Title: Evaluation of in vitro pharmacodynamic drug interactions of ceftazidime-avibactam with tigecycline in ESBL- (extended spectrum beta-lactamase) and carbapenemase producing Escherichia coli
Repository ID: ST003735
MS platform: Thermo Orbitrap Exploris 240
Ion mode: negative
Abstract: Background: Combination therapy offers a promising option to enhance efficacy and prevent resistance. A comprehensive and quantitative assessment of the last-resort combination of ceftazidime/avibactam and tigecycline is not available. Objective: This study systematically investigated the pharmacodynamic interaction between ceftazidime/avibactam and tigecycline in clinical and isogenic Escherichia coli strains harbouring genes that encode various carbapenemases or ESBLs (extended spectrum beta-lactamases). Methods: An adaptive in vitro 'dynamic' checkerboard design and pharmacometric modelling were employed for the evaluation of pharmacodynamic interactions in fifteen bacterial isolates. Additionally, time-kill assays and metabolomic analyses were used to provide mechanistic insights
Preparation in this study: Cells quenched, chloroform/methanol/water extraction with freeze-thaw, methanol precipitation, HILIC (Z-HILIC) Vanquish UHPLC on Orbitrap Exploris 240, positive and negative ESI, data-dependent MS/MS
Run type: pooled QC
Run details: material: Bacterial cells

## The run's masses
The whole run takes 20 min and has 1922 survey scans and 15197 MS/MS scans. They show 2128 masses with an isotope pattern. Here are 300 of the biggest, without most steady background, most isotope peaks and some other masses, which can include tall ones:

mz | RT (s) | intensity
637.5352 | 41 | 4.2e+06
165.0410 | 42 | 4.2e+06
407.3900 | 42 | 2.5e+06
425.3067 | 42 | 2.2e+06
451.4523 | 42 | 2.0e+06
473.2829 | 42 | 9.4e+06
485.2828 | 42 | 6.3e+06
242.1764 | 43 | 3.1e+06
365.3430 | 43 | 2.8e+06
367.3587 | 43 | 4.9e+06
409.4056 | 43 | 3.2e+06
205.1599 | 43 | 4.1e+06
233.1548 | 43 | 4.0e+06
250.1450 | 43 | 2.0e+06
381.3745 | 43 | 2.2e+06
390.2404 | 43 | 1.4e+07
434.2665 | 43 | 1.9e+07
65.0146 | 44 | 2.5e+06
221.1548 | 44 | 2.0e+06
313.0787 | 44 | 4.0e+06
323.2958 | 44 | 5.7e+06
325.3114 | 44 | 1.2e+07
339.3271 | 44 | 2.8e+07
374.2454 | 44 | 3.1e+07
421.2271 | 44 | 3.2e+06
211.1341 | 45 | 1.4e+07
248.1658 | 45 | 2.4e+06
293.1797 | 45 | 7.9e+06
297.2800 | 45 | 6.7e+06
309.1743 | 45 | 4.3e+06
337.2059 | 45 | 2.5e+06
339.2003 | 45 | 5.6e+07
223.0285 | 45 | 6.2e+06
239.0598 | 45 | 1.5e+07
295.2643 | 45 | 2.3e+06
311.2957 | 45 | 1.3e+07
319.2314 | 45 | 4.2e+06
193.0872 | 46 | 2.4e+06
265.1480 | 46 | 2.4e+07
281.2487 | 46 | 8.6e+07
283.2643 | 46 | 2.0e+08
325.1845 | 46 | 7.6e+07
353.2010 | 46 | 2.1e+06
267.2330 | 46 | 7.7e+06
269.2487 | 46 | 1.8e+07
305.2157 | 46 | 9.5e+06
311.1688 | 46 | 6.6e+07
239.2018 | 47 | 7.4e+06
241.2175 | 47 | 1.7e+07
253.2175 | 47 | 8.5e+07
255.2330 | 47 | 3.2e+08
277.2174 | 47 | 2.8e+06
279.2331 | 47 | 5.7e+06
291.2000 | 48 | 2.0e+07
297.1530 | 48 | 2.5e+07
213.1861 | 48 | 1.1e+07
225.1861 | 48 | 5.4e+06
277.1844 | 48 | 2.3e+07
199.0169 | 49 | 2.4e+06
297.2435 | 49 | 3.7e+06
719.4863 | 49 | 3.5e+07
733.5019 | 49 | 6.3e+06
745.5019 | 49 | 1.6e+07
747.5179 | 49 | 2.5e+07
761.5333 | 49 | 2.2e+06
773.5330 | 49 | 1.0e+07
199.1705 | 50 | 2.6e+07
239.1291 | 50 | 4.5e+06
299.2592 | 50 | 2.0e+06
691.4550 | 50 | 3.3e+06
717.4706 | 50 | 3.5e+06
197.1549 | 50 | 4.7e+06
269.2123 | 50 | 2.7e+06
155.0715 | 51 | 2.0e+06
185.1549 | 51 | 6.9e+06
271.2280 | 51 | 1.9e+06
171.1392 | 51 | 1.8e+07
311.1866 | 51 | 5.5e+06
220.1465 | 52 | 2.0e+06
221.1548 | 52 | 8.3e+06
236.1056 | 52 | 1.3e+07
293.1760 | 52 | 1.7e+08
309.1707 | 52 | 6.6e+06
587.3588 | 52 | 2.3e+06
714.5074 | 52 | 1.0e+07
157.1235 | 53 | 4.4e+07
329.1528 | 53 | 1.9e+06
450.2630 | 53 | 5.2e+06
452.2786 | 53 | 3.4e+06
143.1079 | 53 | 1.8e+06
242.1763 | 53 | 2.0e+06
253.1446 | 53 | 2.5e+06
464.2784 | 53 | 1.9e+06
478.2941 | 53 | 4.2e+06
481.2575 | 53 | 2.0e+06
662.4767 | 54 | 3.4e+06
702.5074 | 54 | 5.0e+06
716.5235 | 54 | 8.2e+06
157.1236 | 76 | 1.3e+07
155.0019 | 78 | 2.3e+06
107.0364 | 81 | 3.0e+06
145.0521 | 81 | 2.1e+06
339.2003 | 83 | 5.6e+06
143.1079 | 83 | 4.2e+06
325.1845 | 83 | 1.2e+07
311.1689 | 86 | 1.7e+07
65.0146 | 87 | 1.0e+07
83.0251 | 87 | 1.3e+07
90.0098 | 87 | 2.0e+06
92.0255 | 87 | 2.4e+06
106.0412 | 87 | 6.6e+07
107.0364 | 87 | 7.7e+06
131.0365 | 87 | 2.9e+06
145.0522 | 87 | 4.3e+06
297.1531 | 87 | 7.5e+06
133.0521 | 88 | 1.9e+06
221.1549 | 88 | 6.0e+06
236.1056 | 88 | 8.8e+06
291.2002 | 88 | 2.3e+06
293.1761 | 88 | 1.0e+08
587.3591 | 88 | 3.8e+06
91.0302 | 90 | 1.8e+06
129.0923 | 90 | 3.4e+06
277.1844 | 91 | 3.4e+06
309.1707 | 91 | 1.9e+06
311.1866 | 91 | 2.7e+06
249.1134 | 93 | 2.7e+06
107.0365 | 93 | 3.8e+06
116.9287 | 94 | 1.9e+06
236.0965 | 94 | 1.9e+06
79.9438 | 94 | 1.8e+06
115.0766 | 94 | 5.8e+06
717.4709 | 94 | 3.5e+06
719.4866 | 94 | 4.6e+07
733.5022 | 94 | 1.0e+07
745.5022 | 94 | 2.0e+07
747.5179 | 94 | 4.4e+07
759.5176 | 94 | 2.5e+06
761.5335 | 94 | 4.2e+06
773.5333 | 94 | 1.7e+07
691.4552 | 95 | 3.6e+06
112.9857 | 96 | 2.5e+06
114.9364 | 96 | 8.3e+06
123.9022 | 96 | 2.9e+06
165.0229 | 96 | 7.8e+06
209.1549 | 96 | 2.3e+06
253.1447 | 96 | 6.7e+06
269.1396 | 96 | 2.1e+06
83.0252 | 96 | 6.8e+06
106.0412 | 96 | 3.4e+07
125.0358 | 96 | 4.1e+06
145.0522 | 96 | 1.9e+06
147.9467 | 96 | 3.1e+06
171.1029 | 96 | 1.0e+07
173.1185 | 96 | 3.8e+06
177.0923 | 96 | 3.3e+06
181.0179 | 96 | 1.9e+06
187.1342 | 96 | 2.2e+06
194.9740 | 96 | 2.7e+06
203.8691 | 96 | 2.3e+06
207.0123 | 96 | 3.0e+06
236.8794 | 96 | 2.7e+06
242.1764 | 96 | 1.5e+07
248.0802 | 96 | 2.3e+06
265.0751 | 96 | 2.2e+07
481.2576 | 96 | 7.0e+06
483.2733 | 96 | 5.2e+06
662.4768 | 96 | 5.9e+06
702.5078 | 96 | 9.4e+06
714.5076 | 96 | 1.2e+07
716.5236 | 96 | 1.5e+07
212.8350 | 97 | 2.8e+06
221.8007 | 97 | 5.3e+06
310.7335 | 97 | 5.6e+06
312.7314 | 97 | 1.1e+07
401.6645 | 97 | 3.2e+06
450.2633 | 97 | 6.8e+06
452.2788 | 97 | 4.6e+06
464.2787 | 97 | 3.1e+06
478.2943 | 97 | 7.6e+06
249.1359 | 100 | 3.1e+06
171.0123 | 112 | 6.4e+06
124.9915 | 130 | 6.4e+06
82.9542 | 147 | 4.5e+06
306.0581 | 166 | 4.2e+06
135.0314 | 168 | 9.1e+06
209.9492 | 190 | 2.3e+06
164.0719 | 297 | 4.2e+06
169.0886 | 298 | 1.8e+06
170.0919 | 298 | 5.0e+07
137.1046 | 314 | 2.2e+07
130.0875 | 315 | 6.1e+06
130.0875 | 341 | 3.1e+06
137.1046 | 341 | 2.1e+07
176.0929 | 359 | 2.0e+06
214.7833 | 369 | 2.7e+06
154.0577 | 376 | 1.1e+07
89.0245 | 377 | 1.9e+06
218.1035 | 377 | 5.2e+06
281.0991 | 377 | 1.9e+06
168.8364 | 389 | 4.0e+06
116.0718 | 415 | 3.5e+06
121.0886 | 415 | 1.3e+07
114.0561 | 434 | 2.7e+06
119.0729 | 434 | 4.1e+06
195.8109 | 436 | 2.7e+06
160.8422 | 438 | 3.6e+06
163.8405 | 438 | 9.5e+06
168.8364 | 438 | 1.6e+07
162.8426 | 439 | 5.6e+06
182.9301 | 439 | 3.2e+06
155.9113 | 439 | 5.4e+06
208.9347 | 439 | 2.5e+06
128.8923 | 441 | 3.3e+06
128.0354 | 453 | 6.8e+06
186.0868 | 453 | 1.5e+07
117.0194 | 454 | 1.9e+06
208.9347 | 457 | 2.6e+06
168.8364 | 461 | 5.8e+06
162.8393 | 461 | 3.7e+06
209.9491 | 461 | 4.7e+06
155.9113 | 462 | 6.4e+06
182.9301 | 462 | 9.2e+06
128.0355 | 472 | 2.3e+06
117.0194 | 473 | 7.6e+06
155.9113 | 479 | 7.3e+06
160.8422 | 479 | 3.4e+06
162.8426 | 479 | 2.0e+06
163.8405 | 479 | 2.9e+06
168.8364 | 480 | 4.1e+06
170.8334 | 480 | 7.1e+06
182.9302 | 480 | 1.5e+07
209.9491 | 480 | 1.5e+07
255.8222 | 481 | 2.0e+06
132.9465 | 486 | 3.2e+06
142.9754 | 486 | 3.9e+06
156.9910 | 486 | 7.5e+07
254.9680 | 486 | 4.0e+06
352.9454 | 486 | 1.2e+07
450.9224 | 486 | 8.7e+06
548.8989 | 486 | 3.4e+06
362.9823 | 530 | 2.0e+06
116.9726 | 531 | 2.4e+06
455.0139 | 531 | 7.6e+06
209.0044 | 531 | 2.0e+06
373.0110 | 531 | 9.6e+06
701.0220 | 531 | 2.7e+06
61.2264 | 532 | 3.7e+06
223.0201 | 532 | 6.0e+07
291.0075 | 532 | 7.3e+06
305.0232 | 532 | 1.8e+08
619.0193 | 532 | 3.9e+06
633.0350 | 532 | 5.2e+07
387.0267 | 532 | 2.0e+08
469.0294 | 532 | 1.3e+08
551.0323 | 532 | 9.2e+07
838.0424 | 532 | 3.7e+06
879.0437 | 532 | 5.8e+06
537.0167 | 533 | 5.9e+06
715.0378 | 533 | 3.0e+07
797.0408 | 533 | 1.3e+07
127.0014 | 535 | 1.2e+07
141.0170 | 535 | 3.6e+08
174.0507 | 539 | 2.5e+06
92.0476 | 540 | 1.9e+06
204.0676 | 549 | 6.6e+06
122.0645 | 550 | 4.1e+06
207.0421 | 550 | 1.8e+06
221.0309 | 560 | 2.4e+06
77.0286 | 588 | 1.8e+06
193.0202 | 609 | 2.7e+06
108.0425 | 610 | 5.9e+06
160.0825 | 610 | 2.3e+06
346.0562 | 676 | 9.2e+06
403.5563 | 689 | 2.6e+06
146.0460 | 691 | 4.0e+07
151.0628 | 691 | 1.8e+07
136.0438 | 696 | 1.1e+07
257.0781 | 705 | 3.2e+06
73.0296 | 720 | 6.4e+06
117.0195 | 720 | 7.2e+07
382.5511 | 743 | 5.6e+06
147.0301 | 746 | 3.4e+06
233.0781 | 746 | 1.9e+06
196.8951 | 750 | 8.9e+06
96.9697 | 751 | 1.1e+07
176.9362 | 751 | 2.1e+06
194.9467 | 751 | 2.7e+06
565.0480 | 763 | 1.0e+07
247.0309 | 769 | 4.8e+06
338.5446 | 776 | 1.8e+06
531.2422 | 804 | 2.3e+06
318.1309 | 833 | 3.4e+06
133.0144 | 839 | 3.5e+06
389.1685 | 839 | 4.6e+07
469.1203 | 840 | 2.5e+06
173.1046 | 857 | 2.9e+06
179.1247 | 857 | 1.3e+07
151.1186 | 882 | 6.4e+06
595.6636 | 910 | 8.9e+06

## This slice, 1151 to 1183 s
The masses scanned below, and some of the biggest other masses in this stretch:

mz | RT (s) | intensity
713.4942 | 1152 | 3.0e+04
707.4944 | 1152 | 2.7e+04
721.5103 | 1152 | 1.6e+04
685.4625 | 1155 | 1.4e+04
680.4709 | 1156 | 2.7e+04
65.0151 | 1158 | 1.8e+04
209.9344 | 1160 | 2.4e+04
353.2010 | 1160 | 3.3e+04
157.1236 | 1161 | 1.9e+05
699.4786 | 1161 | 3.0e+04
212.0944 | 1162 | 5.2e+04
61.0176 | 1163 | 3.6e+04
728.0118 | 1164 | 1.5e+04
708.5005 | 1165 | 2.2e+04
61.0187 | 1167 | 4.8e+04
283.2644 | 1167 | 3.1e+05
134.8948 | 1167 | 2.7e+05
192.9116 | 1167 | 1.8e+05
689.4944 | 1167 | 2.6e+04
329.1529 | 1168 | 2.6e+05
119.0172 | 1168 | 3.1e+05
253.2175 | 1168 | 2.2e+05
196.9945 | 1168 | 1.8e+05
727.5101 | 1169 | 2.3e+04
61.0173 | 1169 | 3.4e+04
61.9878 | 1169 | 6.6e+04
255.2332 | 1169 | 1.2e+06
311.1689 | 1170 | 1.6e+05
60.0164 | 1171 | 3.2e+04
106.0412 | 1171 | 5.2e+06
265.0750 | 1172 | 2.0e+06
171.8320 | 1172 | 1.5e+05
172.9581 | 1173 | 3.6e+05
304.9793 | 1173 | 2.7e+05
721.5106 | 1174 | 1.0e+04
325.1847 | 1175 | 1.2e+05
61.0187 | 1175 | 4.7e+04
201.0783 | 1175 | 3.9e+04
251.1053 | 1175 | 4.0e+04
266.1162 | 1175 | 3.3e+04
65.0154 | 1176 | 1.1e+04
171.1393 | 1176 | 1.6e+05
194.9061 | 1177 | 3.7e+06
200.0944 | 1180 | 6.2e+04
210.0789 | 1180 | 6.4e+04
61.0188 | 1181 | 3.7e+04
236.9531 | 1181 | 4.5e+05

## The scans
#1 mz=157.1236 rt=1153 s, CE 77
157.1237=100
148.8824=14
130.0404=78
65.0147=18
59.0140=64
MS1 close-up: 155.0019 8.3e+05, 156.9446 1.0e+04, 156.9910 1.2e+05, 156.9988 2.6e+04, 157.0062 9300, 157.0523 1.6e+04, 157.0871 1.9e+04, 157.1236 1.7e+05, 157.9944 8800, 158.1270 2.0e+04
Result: Likely formula C9H18O2 ([M-H]-, ion C9H17O2-). The spectrum may be mixed.

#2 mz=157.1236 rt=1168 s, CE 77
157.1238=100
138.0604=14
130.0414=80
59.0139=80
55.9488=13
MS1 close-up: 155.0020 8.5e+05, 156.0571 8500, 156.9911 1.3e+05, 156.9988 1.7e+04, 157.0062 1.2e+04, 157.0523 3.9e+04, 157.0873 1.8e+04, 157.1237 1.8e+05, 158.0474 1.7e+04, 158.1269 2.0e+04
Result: Likely formula C9H18O2 ([M-H]-, ion C9H17O2-). The spectrum may be mixed.

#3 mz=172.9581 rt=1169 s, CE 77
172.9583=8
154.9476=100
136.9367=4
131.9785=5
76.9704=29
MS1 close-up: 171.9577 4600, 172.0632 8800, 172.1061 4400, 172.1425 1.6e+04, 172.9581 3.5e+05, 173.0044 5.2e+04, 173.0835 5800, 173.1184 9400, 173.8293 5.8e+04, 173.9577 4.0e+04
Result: Tentative composition C2H5O5S2-. This scan alone may not settle the call. (p = 0.70).
Assigned peaks: 172.9583: precursor; 154.9476: C2H3O4S2- loss of H2O; 136.9367: C2HO3S2- loss of 2 H2O; 76.9704: CHO2S- loss of CH4O3S

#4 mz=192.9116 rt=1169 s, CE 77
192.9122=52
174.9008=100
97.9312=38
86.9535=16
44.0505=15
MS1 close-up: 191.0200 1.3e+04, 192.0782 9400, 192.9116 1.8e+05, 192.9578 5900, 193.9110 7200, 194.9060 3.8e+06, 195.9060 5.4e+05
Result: Likely inorganic or metal-containing ion. (p = 0.65)

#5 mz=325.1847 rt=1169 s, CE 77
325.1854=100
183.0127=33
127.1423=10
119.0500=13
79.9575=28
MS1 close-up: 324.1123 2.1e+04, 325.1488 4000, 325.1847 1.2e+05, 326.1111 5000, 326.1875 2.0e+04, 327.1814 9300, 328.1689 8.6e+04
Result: Tentative composition C18H29O3S-. (p = 0.65). Likely class: Benzene and substituted derivatives.
Assigned peaks: 325.1854: precursor; 183.0127: C8H7O3S-; 119.0500: C8H7O-
Ranked candidates for C18H30O3S [M-H]-: 2-dodecylbenzenesulfonic acid, CCCCCCCCCCCCc1ccccc1S(=O)(=O)O (0.37); 4-dodecan-3-ylbenzenesulfonic acid, CCCCCCCCCC(CC)c1ccc(S(=O)(=O)O)cc1 (0.05); none of these (0.58)

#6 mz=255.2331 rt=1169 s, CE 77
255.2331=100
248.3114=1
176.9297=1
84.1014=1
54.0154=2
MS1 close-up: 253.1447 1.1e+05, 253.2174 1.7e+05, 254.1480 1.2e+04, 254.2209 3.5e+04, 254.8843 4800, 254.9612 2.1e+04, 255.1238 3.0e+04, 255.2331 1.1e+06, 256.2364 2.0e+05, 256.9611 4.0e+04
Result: The ion is C16H31O2-.

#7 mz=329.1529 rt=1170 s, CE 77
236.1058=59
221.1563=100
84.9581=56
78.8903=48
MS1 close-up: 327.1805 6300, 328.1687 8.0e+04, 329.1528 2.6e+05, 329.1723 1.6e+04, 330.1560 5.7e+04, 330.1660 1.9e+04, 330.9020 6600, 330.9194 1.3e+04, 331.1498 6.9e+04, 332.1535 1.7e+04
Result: The ion is C17H26ClO4-. This ion alone may not settle the call.

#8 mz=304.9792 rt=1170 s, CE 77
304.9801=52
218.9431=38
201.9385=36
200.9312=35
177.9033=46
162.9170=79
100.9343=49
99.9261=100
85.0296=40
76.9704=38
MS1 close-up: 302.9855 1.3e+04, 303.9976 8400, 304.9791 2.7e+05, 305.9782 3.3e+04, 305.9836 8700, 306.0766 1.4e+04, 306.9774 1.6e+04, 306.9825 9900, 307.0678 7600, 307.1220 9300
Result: Likely inorganic or metal-containing ion. (p = 0.80)

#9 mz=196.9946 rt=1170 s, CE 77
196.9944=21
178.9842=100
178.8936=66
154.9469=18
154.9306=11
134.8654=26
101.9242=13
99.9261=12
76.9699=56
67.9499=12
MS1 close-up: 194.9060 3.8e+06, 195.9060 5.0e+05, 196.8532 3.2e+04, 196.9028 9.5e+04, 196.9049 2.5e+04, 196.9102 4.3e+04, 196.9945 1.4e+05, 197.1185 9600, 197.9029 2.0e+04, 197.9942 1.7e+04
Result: Likely inorganic or metal-containing ion. (p = 0.80) The spectrum may be mixed.

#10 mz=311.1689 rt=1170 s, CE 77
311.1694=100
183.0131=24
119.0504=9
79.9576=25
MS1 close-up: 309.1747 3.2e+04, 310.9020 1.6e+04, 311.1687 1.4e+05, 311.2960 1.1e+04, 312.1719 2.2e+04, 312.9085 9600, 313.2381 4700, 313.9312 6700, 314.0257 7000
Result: Likely formula C17H28O3S ([M-H]-, ion C17H27O3S-). (p = 0.98). Likely class: Benzene and substituted derivatives.
Assigned peaks: 311.1694: precursor; 183.0131: C8H7O3S-; 119.0504: C8H7O-
Ranked candidates for C17H28O3S [M-H]-: 4-undecan-3-ylbenzenesulfonic acid, CCCCCCCCC(CC)c1ccc(S(=O)(=O)O)cc1 (0.10); C11-LAS, CCCCCCC(CCCC)c1ccc(S(=O)(=O)O)cc1 (0.07); 4-undecan-6-ylbenzenesulfonic acid, CCCCCC(CCCCC)c1ccc(S(=O)(=O)O)cc1 (0.05); 4-undecan-2-ylbenzenesulfonic acid, CCCCCCCCCC(C)c1ccc(S(=O)(=O)O)cc1 (0.04); none of these (0.74)

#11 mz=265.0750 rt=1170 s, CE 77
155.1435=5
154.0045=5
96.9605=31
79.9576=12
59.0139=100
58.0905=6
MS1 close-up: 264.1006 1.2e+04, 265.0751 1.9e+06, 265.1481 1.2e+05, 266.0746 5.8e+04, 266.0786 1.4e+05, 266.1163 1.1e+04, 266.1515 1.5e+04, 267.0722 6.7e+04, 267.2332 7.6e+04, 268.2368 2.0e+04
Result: The ion is C10H17O6S-. This scan alone may not settle the call. (p = 0.90).
Assigned peaks: 96.9605: HO4S-; 59.0139: C2H3O2-

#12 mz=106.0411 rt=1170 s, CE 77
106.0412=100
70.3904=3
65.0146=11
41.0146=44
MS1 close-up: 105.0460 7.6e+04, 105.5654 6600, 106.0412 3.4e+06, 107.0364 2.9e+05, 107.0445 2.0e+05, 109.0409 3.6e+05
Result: Likely formula C5H5N3 ([M-H]-, ion C5H4N3-). (p = 0.90).
Assigned peaks: 106.0412: precursor; 65.0146: C3HN2- loss of C2H3N
Ranked candidates for C5H5N3 [M-H]-: 5-ethynyl-1H-imidazol-2-amine, C#Cc1cnc(N)[nH]1 (0.10); CC(CC#N)=NC#N (in silico) (0.04); none of these (0.86)

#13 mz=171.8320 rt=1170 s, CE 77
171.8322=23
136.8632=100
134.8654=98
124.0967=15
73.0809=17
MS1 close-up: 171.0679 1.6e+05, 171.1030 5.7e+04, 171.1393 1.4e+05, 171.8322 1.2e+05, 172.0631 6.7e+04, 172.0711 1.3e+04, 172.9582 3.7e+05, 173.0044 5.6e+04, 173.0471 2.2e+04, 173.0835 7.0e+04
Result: Likely inorganic or metal-containing ion. This scan alone may not settle the call. (p = 0.78)

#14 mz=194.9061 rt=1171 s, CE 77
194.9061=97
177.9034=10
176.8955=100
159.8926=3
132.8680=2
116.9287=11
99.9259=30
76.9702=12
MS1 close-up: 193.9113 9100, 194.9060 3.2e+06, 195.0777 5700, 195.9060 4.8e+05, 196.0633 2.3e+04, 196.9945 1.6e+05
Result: Likely inorganic or metal-containing ion. (p = 0.80)

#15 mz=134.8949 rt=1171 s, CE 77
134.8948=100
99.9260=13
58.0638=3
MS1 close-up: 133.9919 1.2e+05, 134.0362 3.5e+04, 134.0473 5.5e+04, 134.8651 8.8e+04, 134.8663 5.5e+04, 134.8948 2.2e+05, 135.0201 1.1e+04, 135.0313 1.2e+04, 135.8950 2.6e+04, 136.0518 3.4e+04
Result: Likely inorganic or metal-containing ion. This scan alone may not settle the call. (p = 0.78)

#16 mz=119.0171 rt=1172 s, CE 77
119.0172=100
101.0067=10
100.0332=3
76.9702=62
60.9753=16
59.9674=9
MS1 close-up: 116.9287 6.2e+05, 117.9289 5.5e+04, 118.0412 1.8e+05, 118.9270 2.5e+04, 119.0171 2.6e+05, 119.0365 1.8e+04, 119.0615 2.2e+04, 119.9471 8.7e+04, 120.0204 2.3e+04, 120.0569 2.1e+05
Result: Tentative composition C4H7O2S-. (p = 0.51). Likely class: Sulfonyls.
Assigned peaks: 119.0172: precursor; 101.0067: C4H5OS- loss of H2O; 76.9702: CHO2S- loss of C3H6; 60.9753: CHOS- loss of C3H6O

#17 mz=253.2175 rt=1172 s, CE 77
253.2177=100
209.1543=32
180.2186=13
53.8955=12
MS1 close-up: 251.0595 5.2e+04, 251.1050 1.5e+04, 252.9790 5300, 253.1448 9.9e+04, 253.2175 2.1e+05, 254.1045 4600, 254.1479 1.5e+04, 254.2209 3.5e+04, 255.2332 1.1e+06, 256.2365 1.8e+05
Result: Likely formula C16H30O2 ([M-H]-, ion C16H29O2-). (p = 0.78).
Assigned peaks: 253.2177: precursor; 209.1543: C13H21O2- loss of C3H8

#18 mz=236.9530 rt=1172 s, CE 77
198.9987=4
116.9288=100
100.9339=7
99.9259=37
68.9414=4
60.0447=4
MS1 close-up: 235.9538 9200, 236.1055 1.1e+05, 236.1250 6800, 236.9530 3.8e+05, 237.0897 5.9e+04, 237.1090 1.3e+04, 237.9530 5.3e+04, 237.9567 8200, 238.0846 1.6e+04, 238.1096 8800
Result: Likely inorganic or metal-containing ion. This scan alone may not settle the call. (p = 0.78)

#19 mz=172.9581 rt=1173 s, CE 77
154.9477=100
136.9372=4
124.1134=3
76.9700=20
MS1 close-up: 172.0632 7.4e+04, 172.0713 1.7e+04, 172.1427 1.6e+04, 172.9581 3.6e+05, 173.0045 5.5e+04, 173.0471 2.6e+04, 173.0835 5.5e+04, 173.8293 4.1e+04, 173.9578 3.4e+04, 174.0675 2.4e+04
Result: Tentative composition C2H5O5S2-. This scan alone may not settle the call. (p = 0.70).
Assigned peaks: 154.9477: C2H3O4S2- loss of H2O; 136.9372: C2HO3S2- loss of 2 H2O; 76.9700: CHO2S- loss of CH4O3S

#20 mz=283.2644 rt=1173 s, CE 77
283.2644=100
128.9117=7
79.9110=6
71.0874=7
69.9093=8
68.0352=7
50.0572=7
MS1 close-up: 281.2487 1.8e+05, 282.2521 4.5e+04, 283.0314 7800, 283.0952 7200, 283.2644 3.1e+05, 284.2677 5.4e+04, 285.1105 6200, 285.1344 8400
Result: The ion is C18H35O2-.

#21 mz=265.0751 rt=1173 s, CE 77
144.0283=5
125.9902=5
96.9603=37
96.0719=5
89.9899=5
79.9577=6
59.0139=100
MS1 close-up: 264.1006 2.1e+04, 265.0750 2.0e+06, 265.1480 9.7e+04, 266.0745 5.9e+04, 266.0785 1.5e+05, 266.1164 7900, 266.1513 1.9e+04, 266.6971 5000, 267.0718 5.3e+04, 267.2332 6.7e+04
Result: The ion is C10H17O6S-. This scan alone may not settle the call. (p = 0.92).
Assigned peaks: 96.9603: HO4S-; 59.0139: C2H3O2-

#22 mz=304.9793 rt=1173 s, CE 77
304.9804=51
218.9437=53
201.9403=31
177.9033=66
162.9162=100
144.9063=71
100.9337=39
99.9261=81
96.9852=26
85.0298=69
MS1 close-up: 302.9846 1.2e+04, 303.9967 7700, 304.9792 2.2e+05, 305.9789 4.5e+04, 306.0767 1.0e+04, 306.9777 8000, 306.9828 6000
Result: Likely inorganic or metal-containing ion. (p = 0.80)

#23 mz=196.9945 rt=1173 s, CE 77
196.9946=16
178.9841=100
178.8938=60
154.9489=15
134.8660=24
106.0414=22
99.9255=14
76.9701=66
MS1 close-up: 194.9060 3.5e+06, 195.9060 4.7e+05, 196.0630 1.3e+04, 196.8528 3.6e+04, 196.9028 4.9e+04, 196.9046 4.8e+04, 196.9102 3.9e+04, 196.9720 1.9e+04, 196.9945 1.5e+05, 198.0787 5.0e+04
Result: Likely inorganic or metal-containing ion. (p = 0.80) The spectrum may be mixed.

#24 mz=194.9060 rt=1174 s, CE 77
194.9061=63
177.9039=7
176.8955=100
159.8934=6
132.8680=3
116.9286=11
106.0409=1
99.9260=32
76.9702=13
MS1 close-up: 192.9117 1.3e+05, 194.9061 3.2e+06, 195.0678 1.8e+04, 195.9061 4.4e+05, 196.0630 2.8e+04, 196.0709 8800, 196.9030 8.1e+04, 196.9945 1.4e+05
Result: Likely inorganic or metal-containing ion. (p = 0.80)

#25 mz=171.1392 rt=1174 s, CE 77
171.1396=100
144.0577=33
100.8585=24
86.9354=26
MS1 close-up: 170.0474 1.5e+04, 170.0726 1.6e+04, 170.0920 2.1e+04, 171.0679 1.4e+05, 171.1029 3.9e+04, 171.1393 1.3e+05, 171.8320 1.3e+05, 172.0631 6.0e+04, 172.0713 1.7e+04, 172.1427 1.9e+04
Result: The ion is C10H19O2-. The spectrum may be mixed.

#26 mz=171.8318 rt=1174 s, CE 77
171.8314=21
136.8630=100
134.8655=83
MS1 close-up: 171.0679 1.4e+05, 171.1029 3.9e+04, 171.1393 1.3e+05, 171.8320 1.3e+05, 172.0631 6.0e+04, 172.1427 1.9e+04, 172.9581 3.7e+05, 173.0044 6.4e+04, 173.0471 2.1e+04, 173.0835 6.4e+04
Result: Likely inorganic or metal-containing ion. This scan alone may not settle the call. (p = 0.78)

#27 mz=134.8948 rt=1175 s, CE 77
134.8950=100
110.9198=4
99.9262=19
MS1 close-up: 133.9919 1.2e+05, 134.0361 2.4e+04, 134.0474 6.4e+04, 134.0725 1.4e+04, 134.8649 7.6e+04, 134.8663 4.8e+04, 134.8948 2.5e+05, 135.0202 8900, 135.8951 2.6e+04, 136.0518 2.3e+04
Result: Likely inorganic or metal-containing ion. This scan alone may not settle the call. (p = 0.78)

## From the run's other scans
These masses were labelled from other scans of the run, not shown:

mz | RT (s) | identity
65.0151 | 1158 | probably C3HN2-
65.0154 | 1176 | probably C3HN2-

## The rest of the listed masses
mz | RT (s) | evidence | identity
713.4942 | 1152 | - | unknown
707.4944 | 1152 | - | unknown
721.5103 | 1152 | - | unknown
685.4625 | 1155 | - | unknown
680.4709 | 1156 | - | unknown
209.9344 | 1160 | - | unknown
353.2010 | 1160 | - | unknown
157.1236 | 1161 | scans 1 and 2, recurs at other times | probably C9H18O2 [M-H]- (the spectrum may be mixed) (perhaps background, or a peak's tail)
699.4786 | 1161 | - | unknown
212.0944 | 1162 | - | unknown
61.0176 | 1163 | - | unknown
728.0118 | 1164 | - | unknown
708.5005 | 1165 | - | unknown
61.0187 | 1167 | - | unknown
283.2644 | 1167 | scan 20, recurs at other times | probably C18H35O2- (perhaps background, or a peak's tail)
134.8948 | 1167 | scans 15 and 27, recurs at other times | probably an inorganic or metal-containing ion (perhaps background, or a peak's tail)
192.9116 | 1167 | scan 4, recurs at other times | probably an inorganic or metal-containing ion (perhaps background, or a peak's tail)
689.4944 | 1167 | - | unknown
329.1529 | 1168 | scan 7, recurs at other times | probably C17H26ClO4- (perhaps background, or a peak's tail)
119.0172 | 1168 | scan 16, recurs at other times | tentatively C4H7O2S- (perhaps background, or a peak's tail)
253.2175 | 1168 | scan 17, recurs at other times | probably C16H30O2 [M-H]- (perhaps background, or a peak's tail)
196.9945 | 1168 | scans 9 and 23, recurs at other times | probably an inorganic or metal-containing ion (perhaps background, or a peak's tail)
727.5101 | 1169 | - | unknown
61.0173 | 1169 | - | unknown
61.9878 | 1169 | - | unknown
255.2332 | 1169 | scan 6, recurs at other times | probably C16H31O2- (perhaps background, or a peak's tail)
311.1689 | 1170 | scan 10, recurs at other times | probably C17H28O3S [M-H]- (perhaps background, or a peak's tail)
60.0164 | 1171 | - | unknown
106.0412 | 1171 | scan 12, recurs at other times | probably C5H5N3 [M-H]- (perhaps background, or a peak's tail)
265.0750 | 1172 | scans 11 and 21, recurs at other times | probably C10H17O6S- (perhaps background, or a peak's tail)
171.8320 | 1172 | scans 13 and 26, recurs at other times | probably an inorganic or metal-containing ion (perhaps background, or a peak's tail)
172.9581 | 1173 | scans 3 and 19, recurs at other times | tentatively C2H5O5S2- (perhaps background, or a peak's tail)
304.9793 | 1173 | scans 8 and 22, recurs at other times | probably an inorganic or metal-containing ion (perhaps background, or a peak's tail)
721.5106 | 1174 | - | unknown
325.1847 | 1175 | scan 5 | tentatively C18H29O3S-
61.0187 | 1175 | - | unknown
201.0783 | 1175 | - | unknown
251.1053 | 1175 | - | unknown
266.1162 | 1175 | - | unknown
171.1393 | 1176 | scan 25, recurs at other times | probably C10H19O2- (the spectrum may be mixed) (perhaps background, or a peak's tail)
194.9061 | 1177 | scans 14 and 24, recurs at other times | probably an inorganic or metal-containing ion (perhaps background, or a peak's tail)
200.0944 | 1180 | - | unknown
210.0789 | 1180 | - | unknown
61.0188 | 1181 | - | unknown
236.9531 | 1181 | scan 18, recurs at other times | probably an inorganic or metal-containing ion (perhaps background, or a peak's tail)